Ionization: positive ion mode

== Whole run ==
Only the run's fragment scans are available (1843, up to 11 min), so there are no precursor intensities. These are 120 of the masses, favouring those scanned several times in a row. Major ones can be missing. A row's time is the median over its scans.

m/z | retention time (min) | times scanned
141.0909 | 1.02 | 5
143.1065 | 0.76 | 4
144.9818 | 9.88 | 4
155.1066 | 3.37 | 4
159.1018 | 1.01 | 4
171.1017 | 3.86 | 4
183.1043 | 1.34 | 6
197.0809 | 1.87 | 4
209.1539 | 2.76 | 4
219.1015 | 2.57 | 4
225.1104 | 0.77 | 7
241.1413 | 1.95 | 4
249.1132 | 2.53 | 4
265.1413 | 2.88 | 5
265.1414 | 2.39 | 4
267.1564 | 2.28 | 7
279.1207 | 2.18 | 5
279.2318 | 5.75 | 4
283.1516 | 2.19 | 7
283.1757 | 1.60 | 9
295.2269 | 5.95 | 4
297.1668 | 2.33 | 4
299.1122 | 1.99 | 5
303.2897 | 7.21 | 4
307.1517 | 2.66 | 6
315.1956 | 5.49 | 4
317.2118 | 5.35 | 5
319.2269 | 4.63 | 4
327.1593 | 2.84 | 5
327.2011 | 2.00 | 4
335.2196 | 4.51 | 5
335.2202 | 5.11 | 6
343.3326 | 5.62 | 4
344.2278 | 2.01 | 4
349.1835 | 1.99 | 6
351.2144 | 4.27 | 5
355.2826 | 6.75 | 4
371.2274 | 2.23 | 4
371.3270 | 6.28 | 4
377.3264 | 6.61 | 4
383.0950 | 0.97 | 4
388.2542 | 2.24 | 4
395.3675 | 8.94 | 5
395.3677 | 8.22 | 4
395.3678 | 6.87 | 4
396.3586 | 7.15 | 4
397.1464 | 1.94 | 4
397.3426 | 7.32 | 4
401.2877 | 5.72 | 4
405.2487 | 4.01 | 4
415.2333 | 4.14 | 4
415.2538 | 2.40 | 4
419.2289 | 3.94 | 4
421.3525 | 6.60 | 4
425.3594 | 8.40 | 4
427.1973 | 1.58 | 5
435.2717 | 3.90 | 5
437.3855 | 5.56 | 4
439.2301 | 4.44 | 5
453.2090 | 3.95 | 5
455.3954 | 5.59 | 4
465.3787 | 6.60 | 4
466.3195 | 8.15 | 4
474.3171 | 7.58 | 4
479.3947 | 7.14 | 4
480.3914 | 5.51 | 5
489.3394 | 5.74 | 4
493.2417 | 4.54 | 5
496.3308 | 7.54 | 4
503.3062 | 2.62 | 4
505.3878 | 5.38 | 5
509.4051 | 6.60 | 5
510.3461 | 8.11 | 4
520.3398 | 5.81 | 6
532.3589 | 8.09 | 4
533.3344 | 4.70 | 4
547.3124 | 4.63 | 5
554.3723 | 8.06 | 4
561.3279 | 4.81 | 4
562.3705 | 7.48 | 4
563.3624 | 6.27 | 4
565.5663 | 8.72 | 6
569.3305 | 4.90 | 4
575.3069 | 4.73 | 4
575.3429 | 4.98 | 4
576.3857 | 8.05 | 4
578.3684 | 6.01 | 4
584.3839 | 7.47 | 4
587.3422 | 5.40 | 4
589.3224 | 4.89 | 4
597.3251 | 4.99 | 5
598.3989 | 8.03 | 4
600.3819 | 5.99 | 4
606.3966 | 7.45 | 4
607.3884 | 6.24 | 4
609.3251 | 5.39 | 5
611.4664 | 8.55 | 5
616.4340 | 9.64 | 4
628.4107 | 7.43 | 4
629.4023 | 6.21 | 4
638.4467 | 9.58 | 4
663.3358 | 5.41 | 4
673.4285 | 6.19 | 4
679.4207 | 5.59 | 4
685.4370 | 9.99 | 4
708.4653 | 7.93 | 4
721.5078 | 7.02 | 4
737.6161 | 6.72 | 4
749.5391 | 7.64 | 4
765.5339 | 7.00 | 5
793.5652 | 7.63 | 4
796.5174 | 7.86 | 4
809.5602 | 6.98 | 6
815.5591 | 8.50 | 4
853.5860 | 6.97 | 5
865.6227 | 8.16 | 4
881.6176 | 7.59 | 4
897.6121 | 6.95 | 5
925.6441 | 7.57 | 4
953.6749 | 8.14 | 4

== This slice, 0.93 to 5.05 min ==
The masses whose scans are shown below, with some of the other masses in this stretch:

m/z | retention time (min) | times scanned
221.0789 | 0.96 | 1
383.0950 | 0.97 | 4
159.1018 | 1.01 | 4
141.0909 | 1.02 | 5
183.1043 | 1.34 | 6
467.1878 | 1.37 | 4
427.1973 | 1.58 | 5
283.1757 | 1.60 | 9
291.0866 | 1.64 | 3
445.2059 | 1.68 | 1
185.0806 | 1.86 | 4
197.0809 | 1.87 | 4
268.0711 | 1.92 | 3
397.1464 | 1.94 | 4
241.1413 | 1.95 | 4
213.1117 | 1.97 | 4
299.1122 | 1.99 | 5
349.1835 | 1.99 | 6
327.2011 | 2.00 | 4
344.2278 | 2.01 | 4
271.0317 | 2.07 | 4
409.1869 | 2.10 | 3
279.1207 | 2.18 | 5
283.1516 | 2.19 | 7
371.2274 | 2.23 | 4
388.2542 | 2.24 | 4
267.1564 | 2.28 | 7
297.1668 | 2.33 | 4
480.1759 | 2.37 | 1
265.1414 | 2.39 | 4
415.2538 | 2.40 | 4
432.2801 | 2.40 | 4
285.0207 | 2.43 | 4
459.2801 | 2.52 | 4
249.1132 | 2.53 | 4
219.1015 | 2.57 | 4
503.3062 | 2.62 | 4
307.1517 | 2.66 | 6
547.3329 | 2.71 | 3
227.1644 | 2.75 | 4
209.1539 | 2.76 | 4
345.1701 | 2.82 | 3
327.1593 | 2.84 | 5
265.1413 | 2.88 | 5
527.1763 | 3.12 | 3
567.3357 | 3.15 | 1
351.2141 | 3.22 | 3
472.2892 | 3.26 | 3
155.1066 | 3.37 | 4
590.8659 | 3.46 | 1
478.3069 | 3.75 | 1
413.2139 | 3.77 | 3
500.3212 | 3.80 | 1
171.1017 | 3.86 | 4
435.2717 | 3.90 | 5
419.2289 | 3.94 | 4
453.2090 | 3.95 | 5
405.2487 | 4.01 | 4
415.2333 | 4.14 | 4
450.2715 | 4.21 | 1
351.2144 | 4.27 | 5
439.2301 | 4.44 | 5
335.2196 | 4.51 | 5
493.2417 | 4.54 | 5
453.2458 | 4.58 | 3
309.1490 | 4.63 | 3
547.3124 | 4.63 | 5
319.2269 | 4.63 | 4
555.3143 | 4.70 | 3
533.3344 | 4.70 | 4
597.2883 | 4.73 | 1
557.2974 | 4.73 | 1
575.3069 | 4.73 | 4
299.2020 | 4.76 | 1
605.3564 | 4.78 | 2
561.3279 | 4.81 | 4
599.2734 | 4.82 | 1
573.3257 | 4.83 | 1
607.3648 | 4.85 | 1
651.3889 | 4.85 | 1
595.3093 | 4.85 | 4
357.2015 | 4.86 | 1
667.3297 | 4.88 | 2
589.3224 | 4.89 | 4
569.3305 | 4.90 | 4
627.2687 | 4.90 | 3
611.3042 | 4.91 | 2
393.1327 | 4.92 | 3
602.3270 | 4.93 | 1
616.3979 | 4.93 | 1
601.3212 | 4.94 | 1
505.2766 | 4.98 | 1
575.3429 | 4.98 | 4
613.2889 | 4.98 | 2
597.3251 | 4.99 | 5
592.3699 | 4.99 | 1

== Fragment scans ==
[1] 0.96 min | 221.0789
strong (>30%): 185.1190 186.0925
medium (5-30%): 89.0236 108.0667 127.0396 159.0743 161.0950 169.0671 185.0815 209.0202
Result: Fragments with one fitting formula: 89.0236 C3H5O3+.

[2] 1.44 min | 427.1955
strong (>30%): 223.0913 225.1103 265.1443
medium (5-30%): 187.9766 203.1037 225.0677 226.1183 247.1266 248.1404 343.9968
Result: Tentative composition C20H28N4NaO5+. Estimated probability 0.57.
Annotated peaks: 203.1037: C11H16NaO2+ | 226.1183: C10H16N3O3+ | 247.1266: C8H20N2NaO5+ loss of C12H8N2 | 248.1404: C16H19NNa+ loss of C4H9N3O5 | 265.1443: C16H17N4+

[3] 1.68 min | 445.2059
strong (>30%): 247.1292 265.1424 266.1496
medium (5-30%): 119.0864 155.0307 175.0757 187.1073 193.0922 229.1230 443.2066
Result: Mass differences fit C6H12O6 to 265.1424.

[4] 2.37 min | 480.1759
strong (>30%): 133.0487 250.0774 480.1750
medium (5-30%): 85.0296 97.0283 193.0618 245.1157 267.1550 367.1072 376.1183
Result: Fragments with one fitting formula: 97.0283 C5H5O2+.

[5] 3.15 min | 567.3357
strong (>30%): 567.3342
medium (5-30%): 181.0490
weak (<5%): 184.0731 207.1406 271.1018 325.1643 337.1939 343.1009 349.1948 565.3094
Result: Unassigned.

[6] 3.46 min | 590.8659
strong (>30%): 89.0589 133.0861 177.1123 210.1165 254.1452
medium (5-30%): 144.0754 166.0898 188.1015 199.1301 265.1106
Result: Fragments with one fitting formula: 133.0861 C6H13O3+, 89.0589 C4H9O2+. Commonly read as 133.0861 (polyethylene glycol unit), 89.0589 (polyethylene glycol unit), though other structures fit.

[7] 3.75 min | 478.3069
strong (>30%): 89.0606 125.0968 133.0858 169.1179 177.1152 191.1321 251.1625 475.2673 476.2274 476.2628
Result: Fragments with one fitting formula: 133.0858 C6H13O3+. Commonly read as 133.0858 (polyethylene glycol unit), though other structures fit.

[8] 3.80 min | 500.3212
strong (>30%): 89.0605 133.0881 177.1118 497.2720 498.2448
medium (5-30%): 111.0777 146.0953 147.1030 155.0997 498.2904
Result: Tentative composition C26H46NO8+.

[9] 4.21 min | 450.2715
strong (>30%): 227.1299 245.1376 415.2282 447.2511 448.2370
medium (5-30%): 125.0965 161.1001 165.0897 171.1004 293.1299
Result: The ion is C21H40NO9+. A better scan would help confirm this.

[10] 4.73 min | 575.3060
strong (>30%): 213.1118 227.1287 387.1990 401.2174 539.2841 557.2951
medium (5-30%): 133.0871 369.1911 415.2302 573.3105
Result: The ion is C28H47O12+. Estimated probability 0.98.
Annotated peaks: 213.1118: C11H17O4+ | 369.1911: C19H29O7+ | 387.1990: C19H31O8+ loss of C9H16O4 | 401.2174: C20H33O8+ loss of C8H14O4 | 415.2302: C21H35O8+ loss of C7H12O4 | 539.2841: C28H43O10+ loss of 2 H2O | 557.2951: C28H45O11+ loss of H2O

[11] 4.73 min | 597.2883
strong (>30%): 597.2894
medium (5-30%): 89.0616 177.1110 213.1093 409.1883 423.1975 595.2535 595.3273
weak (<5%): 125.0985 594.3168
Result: Tentative composition C28H46NaO12+. A better scan would help confirm this.

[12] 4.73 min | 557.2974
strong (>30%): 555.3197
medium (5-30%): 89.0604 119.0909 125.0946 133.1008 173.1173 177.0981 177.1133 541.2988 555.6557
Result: Tentative composition C28H45O11+. This ion alone may not settle the call. Much of the strong signal is not assigned to this ion.

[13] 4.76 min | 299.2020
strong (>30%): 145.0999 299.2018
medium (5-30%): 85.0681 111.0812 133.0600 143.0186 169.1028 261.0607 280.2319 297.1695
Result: Tentative composition C20H27O2+. A better scan would help confirm this.

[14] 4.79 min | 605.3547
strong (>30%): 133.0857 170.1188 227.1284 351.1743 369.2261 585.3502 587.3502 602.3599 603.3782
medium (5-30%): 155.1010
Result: Tentative composition C30H53O12+. A better scan would help confirm this.

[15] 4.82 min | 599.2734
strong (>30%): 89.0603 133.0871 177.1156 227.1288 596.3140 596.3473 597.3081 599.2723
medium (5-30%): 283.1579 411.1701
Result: No annotation.

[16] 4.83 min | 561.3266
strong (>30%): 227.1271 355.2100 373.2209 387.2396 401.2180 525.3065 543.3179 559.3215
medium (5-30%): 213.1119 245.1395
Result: Tentative composition C28H49O11+.
Annotated peaks: 213.1119: C11H17O4+ | 227.1271: C12H19O4+ | 355.2100: C19H31O6+ | 373.2209: C19H33O7+ loss of C9H16O4 | 401.2180: C20H33O8+ loss of C8H16O3 | 525.3065: C28H45O9+ loss of 2 H2O | 543.3179: C28H47O10+ loss of H2O

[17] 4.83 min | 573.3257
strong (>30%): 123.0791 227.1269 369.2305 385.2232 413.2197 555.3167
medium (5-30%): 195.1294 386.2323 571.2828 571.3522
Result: Tentative composition C29H49O11+. This ion alone may not settle the call.

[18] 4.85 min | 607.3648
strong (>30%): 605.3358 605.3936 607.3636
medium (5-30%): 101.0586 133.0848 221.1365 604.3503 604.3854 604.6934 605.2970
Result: Tentative composition C28H56NaO12+. This ion alone may not settle the call.

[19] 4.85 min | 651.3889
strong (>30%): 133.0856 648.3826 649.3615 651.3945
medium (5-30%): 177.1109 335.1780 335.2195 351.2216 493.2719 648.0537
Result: Tentative composition C36H59O8S+. A better scan would help confirm this.

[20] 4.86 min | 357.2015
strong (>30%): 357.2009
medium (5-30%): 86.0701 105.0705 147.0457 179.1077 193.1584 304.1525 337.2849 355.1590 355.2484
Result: Tentative composition C20H30NaO4+. A better scan would help confirm this.

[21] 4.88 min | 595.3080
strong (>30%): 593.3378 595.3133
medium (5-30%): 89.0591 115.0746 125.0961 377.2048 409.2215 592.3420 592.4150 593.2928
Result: Fragments with one fitting formula: 125.0961 C8H13O+, 89.0591 C4H9O2+. Commonly read as 89.0591 (polyethylene glycol unit), though other structures fit.

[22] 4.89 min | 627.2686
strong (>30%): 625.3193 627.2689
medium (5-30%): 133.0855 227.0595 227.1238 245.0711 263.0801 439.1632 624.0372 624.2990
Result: Tentative composition C36H39N2O8+. This ion alone may not settle the call. Estimated probability 0.73.
Annotated peaks: 227.1238: C7H19N2O6+ | 245.0711: C16H9N2O+ | 263.0801: C16H11N2O2+ | 439.1632: C27H23N2O4+ loss of C9H16O4 | 627.2689: C36H39N2O8+ (precursor)

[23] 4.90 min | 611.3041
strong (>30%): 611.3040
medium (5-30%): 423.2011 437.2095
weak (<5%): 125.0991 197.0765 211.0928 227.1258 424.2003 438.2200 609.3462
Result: The ion is C29H48NaO12+. A better scan would help confirm this.

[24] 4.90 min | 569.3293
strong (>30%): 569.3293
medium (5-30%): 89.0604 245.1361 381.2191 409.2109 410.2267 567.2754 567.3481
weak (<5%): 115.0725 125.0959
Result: Tentative composition C30H49O10+. A better scan would help confirm this.

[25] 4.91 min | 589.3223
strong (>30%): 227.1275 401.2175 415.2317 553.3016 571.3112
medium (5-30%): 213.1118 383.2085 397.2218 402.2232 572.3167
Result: Tentative composition C29H49O12+.
Annotated peaks: 213.1118: C11H17O4+ | 227.1275: C12H19O4+ | 397.2218: C21H33O7+ loss of C8H16O5 | 401.2175: C20H33O8+ loss of C9H16O4 | 415.2317: C21H35O8+ loss of C8H14O4 | 553.3016: C29H45O10+ loss of 2 H2O | 571.3112: C29H47O11+ loss of H2O

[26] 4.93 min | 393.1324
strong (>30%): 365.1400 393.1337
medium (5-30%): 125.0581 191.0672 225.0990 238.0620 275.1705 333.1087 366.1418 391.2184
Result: Tentative composition C23H21O6+.

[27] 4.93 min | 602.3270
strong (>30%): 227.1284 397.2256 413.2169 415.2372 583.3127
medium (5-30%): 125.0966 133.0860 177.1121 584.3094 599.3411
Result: Fragments with one fitting formula: 133.0860 C6H13O3+. Commonly read as 133.0860 (polyethylene glycol unit), though other structures fit.

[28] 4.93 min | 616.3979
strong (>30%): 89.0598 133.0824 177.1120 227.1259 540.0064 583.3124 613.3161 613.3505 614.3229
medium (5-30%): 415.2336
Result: Fragments with one fitting formula: 89.0598 C4H9O2+. Commonly read as 89.0598 (polyethylene glycol unit), though other structures fit.

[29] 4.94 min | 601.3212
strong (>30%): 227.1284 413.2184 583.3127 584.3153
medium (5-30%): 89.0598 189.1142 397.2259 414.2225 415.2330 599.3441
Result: Tentative composition C30H49O12+. A better scan would help confirm this. Estimated probability 0.81.
Annotated peaks: 89.0598: C4H9O2+ | 227.1284: C12H19O4+ | 415.2330: C21H35O8+ loss of C9H14O4 | 583.3127: C30H47O11+ loss of H2O

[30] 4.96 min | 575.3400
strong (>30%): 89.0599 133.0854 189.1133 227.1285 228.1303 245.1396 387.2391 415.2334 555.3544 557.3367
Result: Tentative composition C29H51O11+. A better scan would help confirm this.

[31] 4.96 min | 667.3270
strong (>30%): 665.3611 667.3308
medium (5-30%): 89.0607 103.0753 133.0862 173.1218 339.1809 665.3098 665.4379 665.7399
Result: Fragments with one fitting formula: 133.0862 C6H13O3+, 103.0753 C5H11O2+. Commonly read as 133.0862 (polyethylene glycol unit), though other structures fit.

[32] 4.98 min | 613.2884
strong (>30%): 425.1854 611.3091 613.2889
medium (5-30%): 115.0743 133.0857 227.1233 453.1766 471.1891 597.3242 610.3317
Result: Fragments with one fitting formula: 133.0857 C6H13O3+. Commonly read as 133.0857 (polyethylene glycol unit), though other structures fit.

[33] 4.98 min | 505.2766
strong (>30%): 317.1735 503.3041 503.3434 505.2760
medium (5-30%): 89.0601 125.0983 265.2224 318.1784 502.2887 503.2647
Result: Tentative composition C28H41O8+. A better scan would help confirm this.

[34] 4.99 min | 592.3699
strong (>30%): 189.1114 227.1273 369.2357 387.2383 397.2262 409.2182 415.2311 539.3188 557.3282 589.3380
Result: The ion is C29H54NO11+. A better scan would help confirm this.

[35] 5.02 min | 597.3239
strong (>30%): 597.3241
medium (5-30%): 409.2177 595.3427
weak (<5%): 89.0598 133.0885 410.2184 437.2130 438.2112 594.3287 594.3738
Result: The ion is C29H50NaO11+. A better scan would help confirm this.

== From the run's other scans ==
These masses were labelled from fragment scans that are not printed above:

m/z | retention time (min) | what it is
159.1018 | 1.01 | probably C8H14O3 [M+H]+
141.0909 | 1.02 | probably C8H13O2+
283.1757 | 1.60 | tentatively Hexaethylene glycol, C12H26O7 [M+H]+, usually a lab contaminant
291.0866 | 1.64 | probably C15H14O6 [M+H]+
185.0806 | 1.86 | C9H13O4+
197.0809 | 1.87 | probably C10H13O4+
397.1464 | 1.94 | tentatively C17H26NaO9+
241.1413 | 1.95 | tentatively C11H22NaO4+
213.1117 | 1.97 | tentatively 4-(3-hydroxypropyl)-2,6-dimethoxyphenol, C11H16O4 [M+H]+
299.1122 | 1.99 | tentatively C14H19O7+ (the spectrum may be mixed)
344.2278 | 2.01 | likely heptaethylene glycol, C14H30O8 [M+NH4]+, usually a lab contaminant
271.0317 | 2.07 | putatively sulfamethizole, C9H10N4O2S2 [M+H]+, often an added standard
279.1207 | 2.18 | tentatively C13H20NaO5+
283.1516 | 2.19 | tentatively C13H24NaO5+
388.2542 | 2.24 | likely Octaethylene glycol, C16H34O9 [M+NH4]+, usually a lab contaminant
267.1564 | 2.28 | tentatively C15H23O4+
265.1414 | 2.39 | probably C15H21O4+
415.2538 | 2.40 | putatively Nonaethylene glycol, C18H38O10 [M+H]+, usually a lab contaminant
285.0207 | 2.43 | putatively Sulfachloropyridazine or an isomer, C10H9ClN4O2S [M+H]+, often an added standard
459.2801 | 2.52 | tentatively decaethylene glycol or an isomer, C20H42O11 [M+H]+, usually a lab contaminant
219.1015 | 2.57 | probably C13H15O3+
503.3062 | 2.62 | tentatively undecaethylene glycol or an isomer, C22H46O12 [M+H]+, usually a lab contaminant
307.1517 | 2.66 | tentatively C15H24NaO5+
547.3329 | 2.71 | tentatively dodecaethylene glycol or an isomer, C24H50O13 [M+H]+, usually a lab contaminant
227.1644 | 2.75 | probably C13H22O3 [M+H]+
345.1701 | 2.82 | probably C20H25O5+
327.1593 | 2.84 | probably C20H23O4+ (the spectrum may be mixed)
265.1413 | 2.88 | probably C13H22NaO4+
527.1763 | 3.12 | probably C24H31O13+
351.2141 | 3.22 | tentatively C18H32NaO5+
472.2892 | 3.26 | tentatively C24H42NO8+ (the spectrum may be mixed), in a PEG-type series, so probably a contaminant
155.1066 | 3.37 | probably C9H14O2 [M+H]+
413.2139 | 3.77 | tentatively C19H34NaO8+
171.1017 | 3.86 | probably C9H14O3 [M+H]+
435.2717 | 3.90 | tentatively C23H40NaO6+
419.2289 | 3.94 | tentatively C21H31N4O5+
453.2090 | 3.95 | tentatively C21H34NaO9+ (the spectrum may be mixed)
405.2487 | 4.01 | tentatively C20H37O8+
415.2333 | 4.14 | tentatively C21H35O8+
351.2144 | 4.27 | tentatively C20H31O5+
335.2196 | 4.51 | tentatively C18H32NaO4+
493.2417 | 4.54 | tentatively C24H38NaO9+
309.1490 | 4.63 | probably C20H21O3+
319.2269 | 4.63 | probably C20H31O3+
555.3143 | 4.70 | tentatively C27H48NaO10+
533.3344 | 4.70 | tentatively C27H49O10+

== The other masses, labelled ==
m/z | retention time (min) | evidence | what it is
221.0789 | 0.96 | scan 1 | unknown
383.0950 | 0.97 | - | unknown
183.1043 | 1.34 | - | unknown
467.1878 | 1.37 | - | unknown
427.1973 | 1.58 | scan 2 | tentatively C20H28N4NaO5+
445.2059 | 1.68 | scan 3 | unknown
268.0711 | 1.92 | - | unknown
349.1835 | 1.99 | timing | probably [M+Na]+ of the molecule that gives 344.2278 (likely heptaethylene glycol), usually a lab contaminant
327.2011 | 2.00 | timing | probably [M+H]+ of the molecule that gives 344.2278 (likely heptaethylene glycol), usually a lab contaminant
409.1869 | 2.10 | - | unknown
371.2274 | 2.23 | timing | probably [M+H]+ of the molecule that gives 388.2542 (likely Octaethylene glycol), usually a lab contaminant
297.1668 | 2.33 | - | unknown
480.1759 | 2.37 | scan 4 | unknown
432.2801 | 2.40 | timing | probably [M+NH4]+ of the molecule that gives 415.2538 (putatively Nonaethylene glycol), usually a lab contaminant
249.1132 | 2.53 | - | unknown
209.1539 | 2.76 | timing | probably [M+H-H2O]+ of the molecule that gives 227.1644 (C13H22O3)
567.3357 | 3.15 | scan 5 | unknown
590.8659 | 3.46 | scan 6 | unknown
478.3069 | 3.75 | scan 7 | unknown
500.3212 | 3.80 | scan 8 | tentatively C26H46NO8+
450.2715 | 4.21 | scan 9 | probably C21H40NO9+
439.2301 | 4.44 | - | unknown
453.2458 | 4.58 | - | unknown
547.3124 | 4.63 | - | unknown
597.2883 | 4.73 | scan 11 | tentatively C28H46NaO12+
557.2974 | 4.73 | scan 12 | tentatively C28H45O11+ (the spectrum may be mixed)
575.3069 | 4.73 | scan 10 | C28H47O12+
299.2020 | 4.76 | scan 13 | tentatively C20H27O2+
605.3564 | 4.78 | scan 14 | tentatively C30H53O12+
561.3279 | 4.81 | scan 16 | tentatively C28H49O11+
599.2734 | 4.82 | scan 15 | unknown
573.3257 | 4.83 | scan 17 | tentatively C29H49O11+
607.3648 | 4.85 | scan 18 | tentatively C28H56NaO12+
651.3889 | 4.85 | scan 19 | tentatively C36H59O8S+
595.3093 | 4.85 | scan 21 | unknown
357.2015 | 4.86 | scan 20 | tentatively C20H30NaO4+
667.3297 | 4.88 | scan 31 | unknown
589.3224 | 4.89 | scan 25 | tentatively C29H49O12+
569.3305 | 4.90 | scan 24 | tentatively C30H49O10+
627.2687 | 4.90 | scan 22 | tentatively C36H39N2O8+
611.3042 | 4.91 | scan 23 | probably C29H48NaO12+
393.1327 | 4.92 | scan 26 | tentatively C23H21O6+
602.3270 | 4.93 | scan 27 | unknown
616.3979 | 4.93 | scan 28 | unknown
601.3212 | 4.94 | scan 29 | tentatively C30H49O12+
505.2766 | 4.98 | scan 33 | tentatively C28H41O8+
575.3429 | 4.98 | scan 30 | tentatively C29H51O11+
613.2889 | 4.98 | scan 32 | unknown
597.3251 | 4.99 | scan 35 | probably C29H50NaO11+
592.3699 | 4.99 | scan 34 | probably C29H54NO11+

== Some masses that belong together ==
- At 2.01 min, 3 masses probably come from one molecule, likely heptaethylene glycol (C14H30O8), usually a lab contaminant: 344.2278 [M+NH4]+, 327.2011 [M+H]+ and 349.1835 [M+Na]+.
- At 2.24 min, 2 masses probably come from one molecule, likely Octaethylene glycol (C16H34O9), usually a lab contaminant: 388.2542 [M+NH4]+ and 371.2274 [M+H]+.
- At 2.40 min, 2 masses probably come from one molecule, putatively Nonaethylene glycol (C18H38O10), usually a lab contaminant: 415.2538 [M+H]+ and 432.2801 [M+NH4]+.
- At 2.75 min, 2 masses probably come from one molecule, C13H22O3: 227.1644 [M+H]+ and 209.1539 [M+H-H2O]+.